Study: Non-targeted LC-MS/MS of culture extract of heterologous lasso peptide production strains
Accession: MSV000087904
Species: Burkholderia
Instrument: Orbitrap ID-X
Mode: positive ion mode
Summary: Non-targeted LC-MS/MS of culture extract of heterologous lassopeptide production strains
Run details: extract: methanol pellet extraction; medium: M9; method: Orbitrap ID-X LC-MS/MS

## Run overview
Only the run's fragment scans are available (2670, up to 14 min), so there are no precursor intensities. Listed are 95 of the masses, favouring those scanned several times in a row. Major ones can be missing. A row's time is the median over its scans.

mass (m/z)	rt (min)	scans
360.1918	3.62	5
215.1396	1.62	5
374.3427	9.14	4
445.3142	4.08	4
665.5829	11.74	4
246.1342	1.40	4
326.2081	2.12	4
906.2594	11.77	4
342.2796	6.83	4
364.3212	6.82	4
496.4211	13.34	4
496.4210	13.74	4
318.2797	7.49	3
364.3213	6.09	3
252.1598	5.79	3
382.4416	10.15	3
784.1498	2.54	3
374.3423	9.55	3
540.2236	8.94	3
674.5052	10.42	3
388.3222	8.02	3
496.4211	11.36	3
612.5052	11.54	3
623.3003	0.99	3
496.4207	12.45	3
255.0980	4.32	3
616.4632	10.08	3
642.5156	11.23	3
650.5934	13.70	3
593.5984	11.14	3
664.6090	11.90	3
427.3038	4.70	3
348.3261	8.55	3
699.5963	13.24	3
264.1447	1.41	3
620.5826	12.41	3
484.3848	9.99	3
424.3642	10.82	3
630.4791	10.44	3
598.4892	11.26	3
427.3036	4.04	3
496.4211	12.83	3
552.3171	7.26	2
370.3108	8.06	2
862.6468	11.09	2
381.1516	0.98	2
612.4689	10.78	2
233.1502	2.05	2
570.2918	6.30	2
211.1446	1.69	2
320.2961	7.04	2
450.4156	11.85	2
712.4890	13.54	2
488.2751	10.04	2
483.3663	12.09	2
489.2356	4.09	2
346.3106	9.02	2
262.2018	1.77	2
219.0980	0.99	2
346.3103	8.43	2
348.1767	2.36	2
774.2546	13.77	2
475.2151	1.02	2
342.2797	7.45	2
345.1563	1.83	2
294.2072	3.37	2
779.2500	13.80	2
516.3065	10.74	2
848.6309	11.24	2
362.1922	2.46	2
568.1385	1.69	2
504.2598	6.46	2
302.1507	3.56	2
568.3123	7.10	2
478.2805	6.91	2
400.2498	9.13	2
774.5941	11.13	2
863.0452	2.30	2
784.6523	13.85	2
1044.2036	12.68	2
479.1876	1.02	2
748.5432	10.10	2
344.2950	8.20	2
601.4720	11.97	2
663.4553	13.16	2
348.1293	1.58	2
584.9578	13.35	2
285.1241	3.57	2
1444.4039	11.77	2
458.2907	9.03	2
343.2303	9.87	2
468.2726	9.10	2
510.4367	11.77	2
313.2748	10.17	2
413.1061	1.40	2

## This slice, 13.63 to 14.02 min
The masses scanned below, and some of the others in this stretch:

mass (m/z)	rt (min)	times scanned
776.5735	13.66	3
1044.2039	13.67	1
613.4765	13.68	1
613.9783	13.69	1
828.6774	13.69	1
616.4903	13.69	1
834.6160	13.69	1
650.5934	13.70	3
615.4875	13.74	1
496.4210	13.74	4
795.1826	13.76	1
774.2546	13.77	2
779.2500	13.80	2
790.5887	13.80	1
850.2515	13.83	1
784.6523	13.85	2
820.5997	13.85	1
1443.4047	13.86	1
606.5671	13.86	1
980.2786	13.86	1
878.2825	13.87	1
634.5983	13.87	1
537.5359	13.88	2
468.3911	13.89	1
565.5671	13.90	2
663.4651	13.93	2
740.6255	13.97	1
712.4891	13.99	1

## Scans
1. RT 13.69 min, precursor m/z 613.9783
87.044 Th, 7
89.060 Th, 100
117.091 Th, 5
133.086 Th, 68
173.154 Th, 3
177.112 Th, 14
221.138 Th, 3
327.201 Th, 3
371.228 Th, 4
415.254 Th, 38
Small ions: 133.086 C6H13O3+, 117.091 C6H13O2+, 89.060 C4H9O2+, 87.044 C4H7O2+. Commonly read as 133.086 (polyethylene glycol unit), 89.060 (polyethylene glycol unit), though other structures fit.

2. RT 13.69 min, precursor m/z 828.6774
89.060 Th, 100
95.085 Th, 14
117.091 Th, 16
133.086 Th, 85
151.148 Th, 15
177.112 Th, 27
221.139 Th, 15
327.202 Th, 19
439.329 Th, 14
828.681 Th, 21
Small ions: 151.148 C11H19+, 133.086 C6H13O3+, 117.091 C6H13O2+, 95.085 C7H11+, 89.060 C4H9O2+. Commonly read as 133.086 (polyethylene glycol unit), 89.060 (polyethylene glycol unit), though other structures fit.

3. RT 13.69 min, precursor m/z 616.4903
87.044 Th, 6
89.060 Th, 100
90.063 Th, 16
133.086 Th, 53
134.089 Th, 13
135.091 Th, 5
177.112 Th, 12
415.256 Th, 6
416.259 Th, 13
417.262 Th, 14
Small ions: 133.086 C6H13O3+, 89.060 C4H9O2+, 87.044 C4H7O2+. Commonly read as 133.086 (polyethylene glycol unit), 89.060 (polyethylene glycol unit), though other structures fit.

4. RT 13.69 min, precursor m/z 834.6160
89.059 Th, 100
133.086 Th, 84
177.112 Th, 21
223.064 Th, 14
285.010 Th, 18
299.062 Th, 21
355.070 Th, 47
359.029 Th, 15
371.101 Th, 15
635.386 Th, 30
Ion C41H88NO15+, likely [M+NH4]+ of C41H84O15; structure open. (p = 0.71).
Peak formulas, by exact mass: 89.059 = C4H9O2+ | 133.086 = C6H13O3+ | 177.112 = C8H17O4+ | 223.064 = C14H9NO2+• | 299.062 = C9H15O11+ | 635.386 = C28H59O15+ loss of C13H29N
Ranked candidates for C41H84O15 [M+NH4]+: CCCCCCCCCCCCCOCCOCCOCCOCCOCCOCCOCCOCCOCCOCCOCCOCCOCCOCCO (38%) | not listed (62%)

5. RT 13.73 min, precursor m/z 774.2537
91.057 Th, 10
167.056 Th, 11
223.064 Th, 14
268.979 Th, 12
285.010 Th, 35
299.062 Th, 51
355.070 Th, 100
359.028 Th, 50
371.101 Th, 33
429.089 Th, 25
Likely siloxane background ion. (p = 0.95)

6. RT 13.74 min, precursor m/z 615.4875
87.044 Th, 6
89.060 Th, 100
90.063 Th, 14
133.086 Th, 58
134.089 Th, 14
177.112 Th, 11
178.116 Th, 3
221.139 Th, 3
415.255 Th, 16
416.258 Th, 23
Tentative composition C31H68NO10+. The selected precursor is its M+1 isotope peak. (p = 0.73)

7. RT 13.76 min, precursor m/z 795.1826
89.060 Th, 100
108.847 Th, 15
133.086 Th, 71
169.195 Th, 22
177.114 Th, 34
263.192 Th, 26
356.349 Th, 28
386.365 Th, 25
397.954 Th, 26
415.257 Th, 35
Small ions: 169.195 C12H25+, 133.086 C6H13O3+, 89.060 C4H9O2+. Commonly read as 133.086 (polyethylene glycol unit), 89.060 (polyethylene glycol unit), though other structures fit.

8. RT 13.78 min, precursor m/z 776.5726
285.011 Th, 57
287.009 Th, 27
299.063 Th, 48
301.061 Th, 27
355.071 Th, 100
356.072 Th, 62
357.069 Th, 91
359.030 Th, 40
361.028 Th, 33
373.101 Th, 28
No confident match or formula.

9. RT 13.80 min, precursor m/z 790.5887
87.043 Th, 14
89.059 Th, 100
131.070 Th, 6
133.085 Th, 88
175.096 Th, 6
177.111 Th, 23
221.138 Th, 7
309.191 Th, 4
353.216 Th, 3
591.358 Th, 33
Ion C39H84NO14+, likely [M+NH4]+ of C39H80O14; structure open. (p = 0.77).
Peak formulas, by exact mass: 87.043 = C4H7O2+ | 89.059 = C4H9O2+ | 131.070 = C6H11O3+ | 133.085 = C6H13O3+ | 175.096 = C8H15O4+ | 177.111 = C8H17O4+ | 221.138 = C10H21O5+ | 591.358 = C26H55O14+ loss of C13H29N

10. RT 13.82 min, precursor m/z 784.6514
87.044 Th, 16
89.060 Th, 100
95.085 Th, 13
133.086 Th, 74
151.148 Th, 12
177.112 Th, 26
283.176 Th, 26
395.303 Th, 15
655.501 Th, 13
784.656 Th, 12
Ion C42H90NO11+, likely [M+NH4]+ of C42H86O11; structure open. (p = 0.78).
Peak formulas, by exact mass: 87.044 = C4H7O2+ | 95.085 = C7H11+ | 151.148 = C11H19+ | 395.303 = C23H41NO4+• | 655.501 = C34H71O11+ loss of C8H19N | 784.656 = C42H90NO11+ precursor

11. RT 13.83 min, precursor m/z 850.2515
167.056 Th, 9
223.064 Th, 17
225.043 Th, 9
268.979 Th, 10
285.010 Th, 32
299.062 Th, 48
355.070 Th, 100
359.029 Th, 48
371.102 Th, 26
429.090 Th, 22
Likely siloxane background ion. (p = 0.95)

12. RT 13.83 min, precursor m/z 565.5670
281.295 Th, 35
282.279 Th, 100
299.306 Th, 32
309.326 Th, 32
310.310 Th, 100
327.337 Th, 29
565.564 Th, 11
Likely N-[2-(hexadecanoylamino)ethyl]octadecanamide, CCCCCCCCCCCCCCCCCC(=O)NCCNC(=O)CCCCCCCCCCCCCCC or a close isomer (C36H72N2O2, [M+H]+). (p = 0.73). Class: Fatty Acyls.
Peak formulas, by exact mass: 281.295 = C18H37N2+ | 282.279 = C18H36NO+ | 299.306 = C18H39N2O+ | 309.326 = C20H41N2+ | 310.310 = C20H40NO+ | 327.337 = C20H43N2O+ | 565.564 = C36H73N2O2+ precursor

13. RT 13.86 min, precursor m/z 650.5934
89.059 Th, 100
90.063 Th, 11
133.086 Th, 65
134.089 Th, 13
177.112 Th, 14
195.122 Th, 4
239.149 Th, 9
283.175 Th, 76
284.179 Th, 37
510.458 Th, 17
Tentative composition C37H80NO7+. (p = 0.57).
Peak formulas, by exact mass: 195.122 = C8H19O5+ | 239.149 = C10H23O6+ | 283.175 = C12H27O7+
Ranked candidates for C37H76O7 [M+NH4]+: CCCCCCCCCCCCCCCCCCCCCCCCCOCCOCCOCCOCCOCCOCCO (in silico) (21%) | not listed (79%)

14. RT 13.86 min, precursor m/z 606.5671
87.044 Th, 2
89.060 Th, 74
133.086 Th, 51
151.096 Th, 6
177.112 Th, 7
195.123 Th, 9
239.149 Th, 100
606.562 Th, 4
Tentative composition C35H76NO6+. (p = 0.67).
Peak formulas, by exact mass: 151.096 = C6H15O4+ | 195.123 = C8H19O5+ | 239.149 = C10H23O6+ | 606.562 = C35H76NO6+ precursor
Ranked candidates for C35H72O6 [M+NH4]+: CCCCCCCCCCCCCCCCCCCCCCCCCOCCOCCOCCOCCOCCO (in silico) (17%) | not listed (83%)

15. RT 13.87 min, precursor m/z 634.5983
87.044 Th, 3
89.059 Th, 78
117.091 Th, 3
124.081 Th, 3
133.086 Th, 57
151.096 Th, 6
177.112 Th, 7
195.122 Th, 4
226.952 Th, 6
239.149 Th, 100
Small ions: 133.086 C6H13O3+, 89.059 C4H9O2+. Commonly read as 133.086 (polyethylene glycol unit), 89.059 (polyethylene glycol unit), though other structures fit.

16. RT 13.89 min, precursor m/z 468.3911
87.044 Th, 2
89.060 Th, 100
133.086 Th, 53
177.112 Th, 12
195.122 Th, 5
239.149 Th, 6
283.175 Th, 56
Ion C24H54NO7+, likely [M+NH4]+ of C24H50O7; structure open. (p = 0.84). Class: Organooxygen compounds.
Peak formulas, by exact mass: 195.122 = C8H19O5+ | 239.149 = C10H23O6+ | 283.175 = C12H27O7+ loss of C12H27N
Ranked candidates for C24H50O7 [M+NH4]+: Hexaethylene glycol monododecyl ether, CCCCCCCCCCCCOCCOCCOCCOCCOCCOCCO (38%) | CCCCCCCCCCC(C)OCCOCCOCCOCCOCCOCCO (in silico) (5%) | not listed (57%)

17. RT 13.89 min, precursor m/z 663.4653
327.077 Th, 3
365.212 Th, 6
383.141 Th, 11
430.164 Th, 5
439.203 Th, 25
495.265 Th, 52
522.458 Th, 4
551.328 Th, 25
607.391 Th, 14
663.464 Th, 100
Tentative composition C33H68NaO11+. This ion alone may not settle the call. Much of the strong signal is not assigned to this ion.

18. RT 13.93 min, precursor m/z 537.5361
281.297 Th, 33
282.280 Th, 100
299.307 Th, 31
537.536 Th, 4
Ion formula C34H69N2O2+; adduct and structure open. This scan alone may not settle the call.

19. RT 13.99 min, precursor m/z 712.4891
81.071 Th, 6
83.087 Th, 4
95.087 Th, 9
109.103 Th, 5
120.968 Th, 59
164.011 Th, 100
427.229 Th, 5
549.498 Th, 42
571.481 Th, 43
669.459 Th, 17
Ion C37H72NNaO8P+, likely [M+Na]+ of C37H72NO8P; structure open. (p = 0.74).
Peak formulas, by exact mass: 120.968 = C2H2O4P+ | 549.498 = C32H70O4P+ loss of C5H2NNaO4 | 571.481 = C32H69NaO4P+ loss of C5H3NO4

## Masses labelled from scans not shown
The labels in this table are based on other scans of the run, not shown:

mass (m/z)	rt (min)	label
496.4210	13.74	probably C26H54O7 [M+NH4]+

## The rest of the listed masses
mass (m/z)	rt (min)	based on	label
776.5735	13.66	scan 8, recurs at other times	unlabelled (perhaps background, or a peak's tail)
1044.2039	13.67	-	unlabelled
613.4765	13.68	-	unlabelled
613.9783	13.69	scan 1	unlabelled
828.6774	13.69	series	probably a PEG-type polymer or detergent, in a series 44.026 Da apart in neutral mass
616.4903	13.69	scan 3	unlabelled
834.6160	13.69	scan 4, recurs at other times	probably C41H84O15 [M+NH4]+ (perhaps background, or a peak's tail)
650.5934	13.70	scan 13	tentatively C37H80NO7+
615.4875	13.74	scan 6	perhaps an isotope peak of C31H68NO10+
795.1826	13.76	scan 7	unlabelled
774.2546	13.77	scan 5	probably a siloxane background ion
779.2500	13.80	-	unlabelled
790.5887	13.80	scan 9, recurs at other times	probably C39H80O14 [M+NH4]+ (perhaps background, or a peak's tail)
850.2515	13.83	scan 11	probably a siloxane background ion
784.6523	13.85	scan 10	probably C42H86O11 [M+NH4]+, in a PEG-type series, so probably a contaminant
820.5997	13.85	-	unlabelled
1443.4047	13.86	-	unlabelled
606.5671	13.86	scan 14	tentatively C35H76NO6+
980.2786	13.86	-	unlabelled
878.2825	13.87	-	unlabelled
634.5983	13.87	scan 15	unlabelled
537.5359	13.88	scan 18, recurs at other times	probably C34H69N2O2+ (perhaps background, or a peak's tail)
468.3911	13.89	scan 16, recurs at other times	probably C24H50O7 [M+NH4]+ (perhaps background, or a peak's tail)
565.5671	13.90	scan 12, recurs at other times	likely N-[2-(hexadecanoylamino)ethyl]octadecanamide or an isomer, C36H72N2O2 [M+H]+, usually a lab contaminant (perhaps background, or a peak's tail)
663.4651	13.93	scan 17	tentatively C33H68NaO11+ (the spectrum may be mixed)
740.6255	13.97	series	probably a PEG-type polymer or detergent, in a series 44.026 Da apart in neutral mass
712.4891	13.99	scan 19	probably C37H72NO8P [M+Na]+